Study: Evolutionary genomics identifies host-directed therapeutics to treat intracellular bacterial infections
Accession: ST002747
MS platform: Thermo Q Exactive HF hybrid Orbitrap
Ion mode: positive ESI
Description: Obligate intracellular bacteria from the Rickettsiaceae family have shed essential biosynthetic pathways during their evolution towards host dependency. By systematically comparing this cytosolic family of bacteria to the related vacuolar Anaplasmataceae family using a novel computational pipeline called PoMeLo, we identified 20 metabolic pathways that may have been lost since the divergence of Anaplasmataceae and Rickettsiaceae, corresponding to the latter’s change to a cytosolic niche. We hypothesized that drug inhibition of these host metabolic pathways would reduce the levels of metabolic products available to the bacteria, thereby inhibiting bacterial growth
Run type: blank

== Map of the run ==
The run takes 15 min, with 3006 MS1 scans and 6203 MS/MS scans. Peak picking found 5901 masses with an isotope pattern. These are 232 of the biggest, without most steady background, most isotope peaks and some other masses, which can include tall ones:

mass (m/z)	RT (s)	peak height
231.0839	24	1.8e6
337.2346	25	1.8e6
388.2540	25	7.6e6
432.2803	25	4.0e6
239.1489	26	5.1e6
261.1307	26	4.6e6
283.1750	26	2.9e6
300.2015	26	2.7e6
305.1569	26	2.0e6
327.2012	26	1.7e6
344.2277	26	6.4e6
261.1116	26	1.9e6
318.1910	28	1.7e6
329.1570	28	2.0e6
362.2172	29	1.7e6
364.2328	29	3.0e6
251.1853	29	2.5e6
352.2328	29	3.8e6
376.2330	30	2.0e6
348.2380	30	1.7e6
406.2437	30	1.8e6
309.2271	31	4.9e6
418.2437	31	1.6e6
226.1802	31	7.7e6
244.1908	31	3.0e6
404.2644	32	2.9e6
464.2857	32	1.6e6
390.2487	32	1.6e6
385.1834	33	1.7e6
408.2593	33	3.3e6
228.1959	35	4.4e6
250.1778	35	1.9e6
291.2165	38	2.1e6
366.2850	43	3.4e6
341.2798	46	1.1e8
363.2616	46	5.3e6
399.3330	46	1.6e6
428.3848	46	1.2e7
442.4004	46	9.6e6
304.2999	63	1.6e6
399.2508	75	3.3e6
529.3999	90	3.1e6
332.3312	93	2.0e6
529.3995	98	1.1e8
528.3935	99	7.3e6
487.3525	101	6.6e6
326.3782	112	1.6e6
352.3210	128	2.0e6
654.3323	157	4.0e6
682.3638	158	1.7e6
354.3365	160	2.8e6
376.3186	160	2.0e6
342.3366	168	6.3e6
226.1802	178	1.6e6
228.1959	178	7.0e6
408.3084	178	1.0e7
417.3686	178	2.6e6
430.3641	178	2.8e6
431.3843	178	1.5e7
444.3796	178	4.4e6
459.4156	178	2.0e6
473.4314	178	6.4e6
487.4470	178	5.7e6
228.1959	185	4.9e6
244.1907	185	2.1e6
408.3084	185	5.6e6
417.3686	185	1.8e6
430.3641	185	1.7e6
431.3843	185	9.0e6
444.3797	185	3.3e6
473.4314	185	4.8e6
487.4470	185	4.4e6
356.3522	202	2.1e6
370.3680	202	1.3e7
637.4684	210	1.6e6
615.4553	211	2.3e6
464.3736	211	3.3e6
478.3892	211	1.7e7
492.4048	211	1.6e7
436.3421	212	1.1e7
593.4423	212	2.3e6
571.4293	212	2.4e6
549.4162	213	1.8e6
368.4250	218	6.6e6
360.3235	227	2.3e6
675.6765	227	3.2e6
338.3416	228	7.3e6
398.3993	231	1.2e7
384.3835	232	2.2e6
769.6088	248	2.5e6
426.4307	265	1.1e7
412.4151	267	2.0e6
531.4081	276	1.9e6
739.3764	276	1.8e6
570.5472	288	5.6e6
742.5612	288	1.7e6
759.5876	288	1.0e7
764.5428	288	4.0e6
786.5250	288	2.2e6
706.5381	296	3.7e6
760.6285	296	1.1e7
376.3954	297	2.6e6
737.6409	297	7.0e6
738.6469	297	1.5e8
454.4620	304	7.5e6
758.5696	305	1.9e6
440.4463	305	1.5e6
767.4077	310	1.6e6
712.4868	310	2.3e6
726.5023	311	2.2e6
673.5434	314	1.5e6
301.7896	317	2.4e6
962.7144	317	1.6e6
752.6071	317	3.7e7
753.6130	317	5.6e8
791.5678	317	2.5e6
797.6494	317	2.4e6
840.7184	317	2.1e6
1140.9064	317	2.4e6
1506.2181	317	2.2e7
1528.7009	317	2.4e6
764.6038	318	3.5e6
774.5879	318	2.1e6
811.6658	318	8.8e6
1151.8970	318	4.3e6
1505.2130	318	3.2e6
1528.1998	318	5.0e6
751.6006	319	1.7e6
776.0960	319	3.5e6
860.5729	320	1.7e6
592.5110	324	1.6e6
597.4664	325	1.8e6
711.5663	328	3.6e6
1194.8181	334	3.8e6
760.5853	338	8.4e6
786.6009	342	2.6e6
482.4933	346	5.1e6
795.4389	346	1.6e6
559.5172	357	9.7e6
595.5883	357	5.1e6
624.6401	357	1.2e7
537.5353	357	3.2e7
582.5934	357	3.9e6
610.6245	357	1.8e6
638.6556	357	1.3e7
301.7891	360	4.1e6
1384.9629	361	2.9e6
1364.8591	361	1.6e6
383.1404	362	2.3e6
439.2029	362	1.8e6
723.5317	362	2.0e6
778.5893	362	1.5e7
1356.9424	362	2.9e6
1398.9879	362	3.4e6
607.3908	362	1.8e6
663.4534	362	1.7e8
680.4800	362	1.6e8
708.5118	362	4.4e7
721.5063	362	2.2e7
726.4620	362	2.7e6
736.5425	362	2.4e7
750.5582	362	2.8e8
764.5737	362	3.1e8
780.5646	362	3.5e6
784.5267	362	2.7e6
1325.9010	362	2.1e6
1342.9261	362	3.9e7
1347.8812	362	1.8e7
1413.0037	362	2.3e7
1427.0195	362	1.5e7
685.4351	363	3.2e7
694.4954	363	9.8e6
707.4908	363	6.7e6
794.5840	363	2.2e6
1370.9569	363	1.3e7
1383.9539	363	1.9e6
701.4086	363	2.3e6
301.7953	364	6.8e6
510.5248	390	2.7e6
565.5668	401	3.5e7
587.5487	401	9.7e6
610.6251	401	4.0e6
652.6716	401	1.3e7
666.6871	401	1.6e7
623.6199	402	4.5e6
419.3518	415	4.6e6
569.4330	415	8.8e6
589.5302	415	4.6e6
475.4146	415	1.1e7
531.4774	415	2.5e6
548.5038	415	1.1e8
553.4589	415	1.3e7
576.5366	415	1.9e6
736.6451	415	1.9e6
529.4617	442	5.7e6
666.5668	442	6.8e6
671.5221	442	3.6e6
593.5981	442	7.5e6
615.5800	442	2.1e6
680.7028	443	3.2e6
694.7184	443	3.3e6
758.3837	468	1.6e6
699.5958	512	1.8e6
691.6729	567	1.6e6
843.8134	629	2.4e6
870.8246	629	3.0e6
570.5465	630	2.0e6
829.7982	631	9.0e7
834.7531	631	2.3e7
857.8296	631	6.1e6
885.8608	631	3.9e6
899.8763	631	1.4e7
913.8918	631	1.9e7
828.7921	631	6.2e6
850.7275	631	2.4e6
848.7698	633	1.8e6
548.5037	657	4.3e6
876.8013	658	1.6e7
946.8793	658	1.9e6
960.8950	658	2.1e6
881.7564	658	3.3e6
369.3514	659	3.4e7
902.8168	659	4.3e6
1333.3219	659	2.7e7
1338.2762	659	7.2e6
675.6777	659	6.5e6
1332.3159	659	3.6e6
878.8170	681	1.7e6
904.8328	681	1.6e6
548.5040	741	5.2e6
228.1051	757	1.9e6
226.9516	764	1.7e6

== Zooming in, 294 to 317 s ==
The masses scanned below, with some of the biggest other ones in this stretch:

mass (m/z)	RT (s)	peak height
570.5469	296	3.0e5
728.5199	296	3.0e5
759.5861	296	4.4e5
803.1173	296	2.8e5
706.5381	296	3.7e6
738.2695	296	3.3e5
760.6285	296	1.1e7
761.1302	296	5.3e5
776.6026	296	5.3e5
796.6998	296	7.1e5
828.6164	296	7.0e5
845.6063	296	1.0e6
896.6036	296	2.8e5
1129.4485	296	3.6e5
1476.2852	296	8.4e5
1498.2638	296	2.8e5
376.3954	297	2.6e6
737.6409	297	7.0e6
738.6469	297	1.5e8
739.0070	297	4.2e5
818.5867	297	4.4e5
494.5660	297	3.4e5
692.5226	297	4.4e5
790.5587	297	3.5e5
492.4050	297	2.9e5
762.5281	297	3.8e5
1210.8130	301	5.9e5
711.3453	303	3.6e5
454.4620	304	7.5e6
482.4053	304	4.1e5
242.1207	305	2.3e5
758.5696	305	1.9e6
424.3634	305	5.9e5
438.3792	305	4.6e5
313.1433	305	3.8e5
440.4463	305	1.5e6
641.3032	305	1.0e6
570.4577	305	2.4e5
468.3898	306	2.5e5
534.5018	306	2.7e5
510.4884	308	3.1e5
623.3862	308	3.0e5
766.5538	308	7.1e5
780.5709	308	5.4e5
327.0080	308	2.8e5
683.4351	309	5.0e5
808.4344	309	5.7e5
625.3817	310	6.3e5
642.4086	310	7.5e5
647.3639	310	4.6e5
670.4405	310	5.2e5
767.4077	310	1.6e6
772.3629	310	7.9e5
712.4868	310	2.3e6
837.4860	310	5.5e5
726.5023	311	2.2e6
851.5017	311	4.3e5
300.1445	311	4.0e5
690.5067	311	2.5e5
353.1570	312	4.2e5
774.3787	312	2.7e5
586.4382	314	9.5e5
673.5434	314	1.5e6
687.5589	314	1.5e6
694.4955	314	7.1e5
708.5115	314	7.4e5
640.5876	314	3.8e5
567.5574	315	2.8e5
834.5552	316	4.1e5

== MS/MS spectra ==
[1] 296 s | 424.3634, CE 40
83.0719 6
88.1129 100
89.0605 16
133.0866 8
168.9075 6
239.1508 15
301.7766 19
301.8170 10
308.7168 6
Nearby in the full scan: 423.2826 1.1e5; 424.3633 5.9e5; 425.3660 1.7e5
Tentative composition C22H50NO6+. Likely class: Organooxygen compounds.
Assigned peaks: 239.1508: C10H23O6+

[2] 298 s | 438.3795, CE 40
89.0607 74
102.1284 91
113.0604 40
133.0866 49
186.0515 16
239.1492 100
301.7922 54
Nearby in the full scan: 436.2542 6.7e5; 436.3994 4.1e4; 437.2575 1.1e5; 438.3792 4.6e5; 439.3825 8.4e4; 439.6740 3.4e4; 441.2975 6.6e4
Tentative composition C23H52NO6+. Likely class: Organooxygen compounds.
Assigned peaks: 113.0604: C6H9O2+

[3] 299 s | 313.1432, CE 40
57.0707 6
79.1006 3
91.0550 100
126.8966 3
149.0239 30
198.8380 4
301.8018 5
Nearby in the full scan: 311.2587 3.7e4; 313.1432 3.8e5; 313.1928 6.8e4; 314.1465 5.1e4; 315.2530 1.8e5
[M+H]+ of C19H20O4; probably Benzyl butyl phthalate, CCCCOC(=O)c1ccccc1C(=O)OCc1ccccc1 or a near isomer. Likely class: Benzene and substituted derivatives.
Assigned peaks: 149.0239: C8H5O3+ | 91.0550: C7H7+ | 57.0707: C4H9+

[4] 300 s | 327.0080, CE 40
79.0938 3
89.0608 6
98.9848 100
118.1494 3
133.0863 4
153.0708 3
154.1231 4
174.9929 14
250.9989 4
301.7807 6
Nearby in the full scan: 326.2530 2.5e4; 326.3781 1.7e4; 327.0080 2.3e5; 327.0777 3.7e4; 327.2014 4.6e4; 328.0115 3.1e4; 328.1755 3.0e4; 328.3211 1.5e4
Tentative composition C9H19Cl3O4P+.
Chance of each structure for C9H18Cl3O4P [M+H]+: Tris(2-chloropropyl) phosphate, CC(Cl)COP(=O)(OCC(C)Cl)OCC(C)Cl 0.19 | Tris(1-chloro-2-propyl)phosphate, CC(CCl)OP(=O)(OC(C)CCl)OC(C)CCl 0.17 | bis(1-chloropropan-2-yl) 2-chloropropyl phosphate, CC(Cl)COP(=O)(OC(C)CCl)OC(C)CCl 0.06 | 1-chloropropan-2-yl bis(2-chloropropyl) phosphate, CC(Cl)COP(=O)(OCC(C)Cl)OC(C)CCl 0.04 | Tris(3-chloropropyl) phosphate, O=P(OCCCCl)(OCCCCl)OCCCCl 0.04 | not listed 0.50

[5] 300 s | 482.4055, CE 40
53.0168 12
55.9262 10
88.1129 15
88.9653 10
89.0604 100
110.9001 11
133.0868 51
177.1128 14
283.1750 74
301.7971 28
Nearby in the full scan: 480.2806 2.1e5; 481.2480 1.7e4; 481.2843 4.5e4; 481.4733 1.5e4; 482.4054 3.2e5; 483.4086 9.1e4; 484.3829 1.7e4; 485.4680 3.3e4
C25H56NO7+; most likely C25H52O7 as [M+NH4]+. No structure assigned. Likely class: Organooxygen compounds. This scan alone may not settle the call.
Chance of each structure for C25H52O7 [M+NH4]+: CCCCCCCCCCCCCOCCOCCOCCOCCOCCOCCO 0.23 | CCCCCCCCCCCC(C)OCCOCCOCCOCCOCCOCCO (in silico) 0.05 | not listed 0.72

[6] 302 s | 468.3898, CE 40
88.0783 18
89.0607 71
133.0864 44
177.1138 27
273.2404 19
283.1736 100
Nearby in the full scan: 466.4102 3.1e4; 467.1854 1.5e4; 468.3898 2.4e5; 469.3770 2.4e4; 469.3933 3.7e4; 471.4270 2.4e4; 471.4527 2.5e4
C24H54NO7+; most likely C24H50O7 as [M+NH4]+. No structure assigned. Likely class: Organooxygen compounds.
Chance of each structure for C24H50O7 [M+NH4]+: Hexaethylene glycol monododecyl ether, CCCCCCCCCCCCOCCOCCOCCOCCOCCOCCO 0.09 | CCCCCCCCCCC(C)OCCOCCOCCOCCOCCOCCO (in silico) 0.05 | CCCCCCCC(CCCC)OCCOCCOCCOCCOCCOCCO 0.04 | not listed 0.82

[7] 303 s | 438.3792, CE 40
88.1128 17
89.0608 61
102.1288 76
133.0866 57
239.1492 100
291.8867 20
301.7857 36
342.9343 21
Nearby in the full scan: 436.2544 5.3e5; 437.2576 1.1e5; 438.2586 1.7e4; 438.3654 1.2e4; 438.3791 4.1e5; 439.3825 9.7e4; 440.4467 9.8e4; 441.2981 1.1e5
The ion is C23H52NO6+. Likely class: Organooxygen compounds.

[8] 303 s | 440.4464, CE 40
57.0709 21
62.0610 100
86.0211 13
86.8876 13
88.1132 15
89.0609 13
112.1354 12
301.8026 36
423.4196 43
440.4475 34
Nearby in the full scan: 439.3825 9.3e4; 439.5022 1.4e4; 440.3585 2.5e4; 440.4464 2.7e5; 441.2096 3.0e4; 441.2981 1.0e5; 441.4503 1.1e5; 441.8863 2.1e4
Tentative composition C28H58NO2+. This scan alone may not settle the call.
Chance of each structure: NAE 26:0, CCCCCCCCCCCCCCCCCCCCCCCCCC(=O)NCCO as [M+H]+ 0.33 | 2,4,6,8-tetramethyltetracos-2-enoic acid, CCCCCCCCCCCCCCCCC(C)CC(C)CC(C)C=C(C)C(=O)O as [M+NH4]+ 0.05 | tetracosyl 2-methylprop-2-enoate, C=C(C)C(=O)OCCCCCCCCCCCCCCCCCCCCCCCC as [M+NH4]+ 0.04 | not listed 0.58
Assigned peaks: 440.4475: C28H58NO2+ precursor | 88.1132: C5H14N+ | 62.0610: C2H8NO+ | 57.0709: C4H9+

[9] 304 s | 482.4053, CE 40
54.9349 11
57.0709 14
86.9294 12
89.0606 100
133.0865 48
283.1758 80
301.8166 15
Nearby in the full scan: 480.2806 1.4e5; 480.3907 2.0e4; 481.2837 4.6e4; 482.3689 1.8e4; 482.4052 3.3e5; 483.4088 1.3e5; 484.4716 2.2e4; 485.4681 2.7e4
C25H56NO7+; most likely C25H52O7 as [M+NH4]+. No structure assigned. Likely class: Organooxygen compounds.
Chance of each structure for C25H52O7 [M+NH4]+: CCCCCCCCCCCCCOCCOCCOCCOCCOCCOCCO 0.28 | CCCCCCCCCCCC(C)OCCOCCOCCOCCOCCOCCO (in silico) 0.06 | not listed 0.66
Assigned peaks: 57.0709: C4H9+

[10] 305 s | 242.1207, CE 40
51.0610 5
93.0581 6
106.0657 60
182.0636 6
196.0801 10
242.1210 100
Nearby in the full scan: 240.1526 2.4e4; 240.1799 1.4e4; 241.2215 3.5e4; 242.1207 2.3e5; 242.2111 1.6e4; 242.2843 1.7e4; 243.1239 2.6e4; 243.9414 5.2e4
Tentative composition C12H20NO2S+. This spectrum alone may not be enough to confirm it.
Assigned peaks: 242.1210: C12H20NO2S+ precursor | 196.0801: C10H14NOS+ (C2H6O lost) | 182.0636: C9H12NOS+ (C3H8O lost) | 106.0657: C7H8N+ | 93.0581: C6H7N+•

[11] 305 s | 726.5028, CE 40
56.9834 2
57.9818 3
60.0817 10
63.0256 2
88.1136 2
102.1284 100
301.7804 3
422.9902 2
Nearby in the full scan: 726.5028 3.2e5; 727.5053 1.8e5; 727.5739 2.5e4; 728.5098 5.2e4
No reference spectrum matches. Candidate ion formulas, none certain: C54H64N+ 0.14. Fragments with one fitting formula: 102.1284 C6H16N+.

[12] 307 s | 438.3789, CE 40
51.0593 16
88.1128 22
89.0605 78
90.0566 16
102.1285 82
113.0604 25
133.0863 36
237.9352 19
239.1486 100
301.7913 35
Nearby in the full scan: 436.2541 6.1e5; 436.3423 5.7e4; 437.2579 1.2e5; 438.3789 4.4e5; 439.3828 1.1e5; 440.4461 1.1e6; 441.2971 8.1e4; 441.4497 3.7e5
The ion is C23H52NO6+.
Assigned peaks: 113.0604: C6H9O2+

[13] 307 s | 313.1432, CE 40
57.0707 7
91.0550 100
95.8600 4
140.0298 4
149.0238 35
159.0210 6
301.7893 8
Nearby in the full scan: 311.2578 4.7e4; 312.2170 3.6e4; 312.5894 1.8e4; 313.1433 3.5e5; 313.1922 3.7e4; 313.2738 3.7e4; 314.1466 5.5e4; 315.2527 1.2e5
[M+H]+ of C19H20O4; probably Benzyl butyl phthalate, CCCCOC(=O)c1ccccc1C(=O)OCc1ccccc1 or a near isomer. Likely class: Benzene and substituted derivatives.
Assigned peaks: 149.0238: C8H5O3+ | 91.0550: C7H7+ | 57.0707: C4H9+

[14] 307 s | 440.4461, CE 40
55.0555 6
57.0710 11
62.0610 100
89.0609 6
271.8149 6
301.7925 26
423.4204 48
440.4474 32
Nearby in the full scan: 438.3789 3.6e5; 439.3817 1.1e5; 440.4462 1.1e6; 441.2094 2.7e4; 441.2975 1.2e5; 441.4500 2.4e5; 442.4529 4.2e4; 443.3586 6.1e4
C28H58NO2+; most likely C28H57NO2 as [M+H]+. No structure assigned.
Chance of each structure for C28H57NO2 [M+H]+: NAE 26:0, CCCCCCCCCCCCCCCCCCCCCCCCCC(=O)NCCO 0.49 | not listed 0.51
Assigned peaks: 440.4474: C28H58NO2+ precursor | 62.0610: C2H8NO+ | 57.0710: C4H9+ | 55.0555: C4H7+

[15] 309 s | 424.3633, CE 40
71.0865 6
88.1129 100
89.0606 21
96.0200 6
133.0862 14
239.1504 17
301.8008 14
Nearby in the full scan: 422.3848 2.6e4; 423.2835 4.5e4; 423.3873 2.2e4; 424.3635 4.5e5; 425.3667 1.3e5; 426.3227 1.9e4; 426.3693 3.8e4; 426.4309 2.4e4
Tentative composition C22H50NO6+. Likely class: Organooxygen compounds.
Assigned peaks: 239.1504: C10H23O6+ | 71.0865: C5H11+

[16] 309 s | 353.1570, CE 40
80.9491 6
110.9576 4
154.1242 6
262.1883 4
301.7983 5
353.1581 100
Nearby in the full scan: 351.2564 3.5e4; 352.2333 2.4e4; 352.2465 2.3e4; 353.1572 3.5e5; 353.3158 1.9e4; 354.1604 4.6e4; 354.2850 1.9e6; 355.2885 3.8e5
The ion is C16H26NaO7+. This ion alone may not settle the call.

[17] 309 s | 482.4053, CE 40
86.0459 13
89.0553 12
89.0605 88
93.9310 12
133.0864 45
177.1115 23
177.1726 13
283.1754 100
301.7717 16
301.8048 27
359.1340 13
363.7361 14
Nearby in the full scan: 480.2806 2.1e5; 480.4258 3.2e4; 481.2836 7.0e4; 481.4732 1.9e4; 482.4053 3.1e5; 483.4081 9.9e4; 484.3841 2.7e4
The ion is C25H56NO7+. This scan alone may not settle the call.

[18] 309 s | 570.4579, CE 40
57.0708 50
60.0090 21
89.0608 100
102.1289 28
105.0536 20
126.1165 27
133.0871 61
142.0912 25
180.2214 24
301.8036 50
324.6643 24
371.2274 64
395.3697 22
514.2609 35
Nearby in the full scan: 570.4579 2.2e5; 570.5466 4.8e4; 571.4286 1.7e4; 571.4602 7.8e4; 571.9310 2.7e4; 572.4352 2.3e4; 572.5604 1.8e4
The ion is C29H64NO9+. This scan alone may not settle the call.

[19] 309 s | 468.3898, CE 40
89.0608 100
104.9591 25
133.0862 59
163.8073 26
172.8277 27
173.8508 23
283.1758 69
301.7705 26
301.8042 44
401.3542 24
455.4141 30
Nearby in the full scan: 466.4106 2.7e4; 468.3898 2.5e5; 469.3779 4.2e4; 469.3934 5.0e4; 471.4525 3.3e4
Tentative composition C24H54NO7+.

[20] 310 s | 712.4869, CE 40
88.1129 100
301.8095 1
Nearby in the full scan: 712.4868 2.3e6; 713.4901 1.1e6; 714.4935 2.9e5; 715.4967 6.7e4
Likely the lipid PC 29:1 (C37H72NO8P, [M+Na]+). This ion alone may not settle the call.
Assigned peaks: 88.1129: C5H14N+

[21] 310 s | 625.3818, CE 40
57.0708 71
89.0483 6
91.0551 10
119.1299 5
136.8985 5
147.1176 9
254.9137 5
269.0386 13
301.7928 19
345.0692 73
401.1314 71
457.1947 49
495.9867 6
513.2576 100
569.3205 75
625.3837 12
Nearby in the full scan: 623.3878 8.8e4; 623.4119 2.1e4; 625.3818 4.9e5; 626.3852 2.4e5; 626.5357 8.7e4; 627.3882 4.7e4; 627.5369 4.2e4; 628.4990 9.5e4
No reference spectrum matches. Formula: undetermined. Fragments with one fitting formula: 147.1176 C11H15+, 91.0551 C7H7+.

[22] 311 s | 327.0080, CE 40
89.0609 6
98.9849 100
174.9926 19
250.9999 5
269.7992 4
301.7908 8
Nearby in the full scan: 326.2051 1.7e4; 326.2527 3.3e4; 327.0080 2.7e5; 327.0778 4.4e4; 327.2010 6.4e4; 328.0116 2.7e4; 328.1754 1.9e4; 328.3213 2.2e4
Tentative composition C9H19Cl3O4P+.

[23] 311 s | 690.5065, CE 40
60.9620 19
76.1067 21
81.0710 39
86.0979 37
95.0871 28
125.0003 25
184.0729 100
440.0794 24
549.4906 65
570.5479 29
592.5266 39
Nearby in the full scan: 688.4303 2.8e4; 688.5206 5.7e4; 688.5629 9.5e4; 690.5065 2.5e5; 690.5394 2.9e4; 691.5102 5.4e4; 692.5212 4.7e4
Comes out with scan 20, and together they fit one molecule, C37H72NO8P, as [M+Na]+ there and [M+H]+ here. So this ion is probably C37H73NO8P+.
Assigned peaks: 570.5479: C35H72NO4+ | 549.4906: C35H65O4+ | 125.0003: C2H6O4P+ | 95.0871: C7H11+ | 86.0979: C5H12N+ | 81.0710: C6H9+

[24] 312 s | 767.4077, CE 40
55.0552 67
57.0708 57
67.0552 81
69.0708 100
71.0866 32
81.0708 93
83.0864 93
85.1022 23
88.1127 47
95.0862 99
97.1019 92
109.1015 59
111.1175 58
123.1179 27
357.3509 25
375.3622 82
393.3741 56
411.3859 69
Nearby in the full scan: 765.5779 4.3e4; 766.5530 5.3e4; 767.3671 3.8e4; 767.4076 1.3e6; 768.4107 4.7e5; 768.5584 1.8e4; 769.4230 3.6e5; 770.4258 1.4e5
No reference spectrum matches. Formula: undetermined. Fragments with one fitting formula: 123.1179 C9H15+, 111.1175 C8H15+, 109.1015 C8H13+, 97.1019 C7H13+, 95.0862 C7H11+, 88.1127 C5H14N+, 85.1022 C6H13+, 83.0864 C6H11+, 81.0708 C6H9+, 69.0708 C5H9+.

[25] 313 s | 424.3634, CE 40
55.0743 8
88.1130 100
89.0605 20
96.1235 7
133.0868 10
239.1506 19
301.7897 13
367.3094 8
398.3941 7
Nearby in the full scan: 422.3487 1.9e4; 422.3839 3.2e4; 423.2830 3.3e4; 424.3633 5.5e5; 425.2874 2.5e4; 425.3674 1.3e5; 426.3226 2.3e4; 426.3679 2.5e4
Tentative composition C22H50NO6+. Likely class: Organooxygen compounds.
Assigned peaks: 239.1506: C10H23O6+

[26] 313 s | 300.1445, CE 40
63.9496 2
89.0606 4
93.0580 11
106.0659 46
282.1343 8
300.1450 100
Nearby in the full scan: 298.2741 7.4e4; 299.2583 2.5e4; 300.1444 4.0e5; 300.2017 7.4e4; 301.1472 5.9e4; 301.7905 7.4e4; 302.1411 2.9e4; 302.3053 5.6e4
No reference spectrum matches. Candidate ion formulas, none certain: C14H22NO6+ 0.90. Top candidate: [M+H]+ of C14H21NO6. Under C14H22NO6+: peaks explained: 106.0659 C7H8N+, 89.0606 C4H9O2+.

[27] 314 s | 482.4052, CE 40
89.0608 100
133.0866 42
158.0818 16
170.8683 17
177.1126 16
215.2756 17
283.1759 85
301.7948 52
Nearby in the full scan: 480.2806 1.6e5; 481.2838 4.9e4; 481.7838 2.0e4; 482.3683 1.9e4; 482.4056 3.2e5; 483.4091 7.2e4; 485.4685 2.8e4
C25H56NO7+; most likely C25H52O7 as [M+NH4]+. No structure assigned. Likely class: Organooxygen compounds.
Chance of each structure for C25H52O7 [M+NH4]+: CCCCCCCCCCCCCOCCOCCOCCOCCOCCOCCO 0.28 | CCCCCCCCCCCC(C)OCCOCCOCCOCCOCCOCCO (in silico) 0.06 | not listed 0.66
Assigned peaks: 158.0818: C7H12NO3+

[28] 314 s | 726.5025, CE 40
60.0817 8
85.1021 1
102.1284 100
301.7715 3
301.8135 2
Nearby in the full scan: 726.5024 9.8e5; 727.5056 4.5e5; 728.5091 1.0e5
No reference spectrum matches. Candidate ion formulas, none certain: C54H64N+ 0.08. Fragments with one fitting formula: 102.1284 C6H16N+.

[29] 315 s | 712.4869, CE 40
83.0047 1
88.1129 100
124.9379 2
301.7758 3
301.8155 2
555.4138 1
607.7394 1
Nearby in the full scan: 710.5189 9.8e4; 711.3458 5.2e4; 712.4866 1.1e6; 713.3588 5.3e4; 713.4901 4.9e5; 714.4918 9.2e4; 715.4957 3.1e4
Likely the lipid PC 29:1 (C37H72NO8P, [M+Na]+). This ion alone may not settle the call.
Assigned peaks: 88.1129: C5H14N+

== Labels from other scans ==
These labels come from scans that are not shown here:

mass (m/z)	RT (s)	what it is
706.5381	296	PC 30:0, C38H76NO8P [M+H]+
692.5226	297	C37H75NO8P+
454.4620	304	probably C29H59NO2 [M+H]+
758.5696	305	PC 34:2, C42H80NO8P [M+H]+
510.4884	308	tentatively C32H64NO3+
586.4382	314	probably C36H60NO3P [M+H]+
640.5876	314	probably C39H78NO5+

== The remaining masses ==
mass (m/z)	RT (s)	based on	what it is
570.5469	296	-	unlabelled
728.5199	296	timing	probably [M+Na]+ of the molecule that gives 706.5381 (PC 30:0)
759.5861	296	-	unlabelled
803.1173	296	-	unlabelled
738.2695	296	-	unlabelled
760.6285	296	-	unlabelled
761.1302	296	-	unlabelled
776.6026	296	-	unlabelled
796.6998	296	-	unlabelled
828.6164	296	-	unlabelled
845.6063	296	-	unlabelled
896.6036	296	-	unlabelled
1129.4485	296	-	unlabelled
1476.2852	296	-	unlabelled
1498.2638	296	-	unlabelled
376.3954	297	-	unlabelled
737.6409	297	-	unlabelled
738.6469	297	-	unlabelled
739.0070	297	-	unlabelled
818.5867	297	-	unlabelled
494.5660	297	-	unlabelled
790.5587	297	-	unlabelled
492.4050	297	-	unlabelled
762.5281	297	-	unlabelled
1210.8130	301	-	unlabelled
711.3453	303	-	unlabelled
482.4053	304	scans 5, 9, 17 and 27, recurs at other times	probably C25H52O7 [M+NH4]+ (perhaps background, or a peak's tail)
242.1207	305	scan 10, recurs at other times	tentatively C12H20NO2S+ (perhaps background, or a peak's tail)
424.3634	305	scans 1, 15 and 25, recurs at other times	tentatively C22H50NO6+ (perhaps background, or a peak's tail)
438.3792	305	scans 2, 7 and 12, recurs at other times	tentatively C23H52NO6+ (perhaps background, or a peak's tail)
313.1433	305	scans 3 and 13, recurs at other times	likely Benzyl butyl phthalate or an isomer, C19H20O4 [M+H]+, usually a lab contaminant (perhaps background, or a peak's tail)
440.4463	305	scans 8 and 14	probably C28H57NO2 [M+H]+
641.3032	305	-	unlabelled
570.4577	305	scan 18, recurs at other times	probably C29H64NO9+ (perhaps background, or a peak's tail)
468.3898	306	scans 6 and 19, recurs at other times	probably C24H50O7 [M+NH4]+ (perhaps background, or a peak's tail)
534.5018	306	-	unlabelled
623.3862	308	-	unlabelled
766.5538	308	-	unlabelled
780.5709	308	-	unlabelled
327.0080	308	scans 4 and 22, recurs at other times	tentatively C9H19Cl3O4P+ (perhaps background, or a peak's tail)
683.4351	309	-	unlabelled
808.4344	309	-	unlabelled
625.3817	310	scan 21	unlabelled
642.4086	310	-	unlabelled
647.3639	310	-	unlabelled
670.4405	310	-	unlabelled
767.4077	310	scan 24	unlabelled
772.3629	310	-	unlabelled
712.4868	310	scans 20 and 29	likely PC 29:1, C37H72NO8P [M+Na]+
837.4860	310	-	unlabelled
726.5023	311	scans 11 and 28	unlabelled
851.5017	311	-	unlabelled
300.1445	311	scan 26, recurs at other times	unlabelled (perhaps background, or a peak's tail)
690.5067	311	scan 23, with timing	probably [M+H]+ of the molecule that gives 712.4868 (likely PC 29:1)
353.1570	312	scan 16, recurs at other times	probably C16H26NaO7+ (perhaps background, or a peak's tail)
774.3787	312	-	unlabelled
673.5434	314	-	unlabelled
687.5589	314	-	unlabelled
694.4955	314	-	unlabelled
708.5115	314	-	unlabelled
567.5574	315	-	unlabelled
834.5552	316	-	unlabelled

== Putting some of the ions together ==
- At 296 s, 2 masses probably come from one molecule, PC 30:0 (C38H76NO8P): 706.5381 [M+H]+ and 728.5199 [M+Na]+.
- At 310 s, 2 masses probably come from one molecule, likely PC 29:1 (C37H72NO8P): 712.4868 [M+Na]+ and 690.5067 [M+H]+.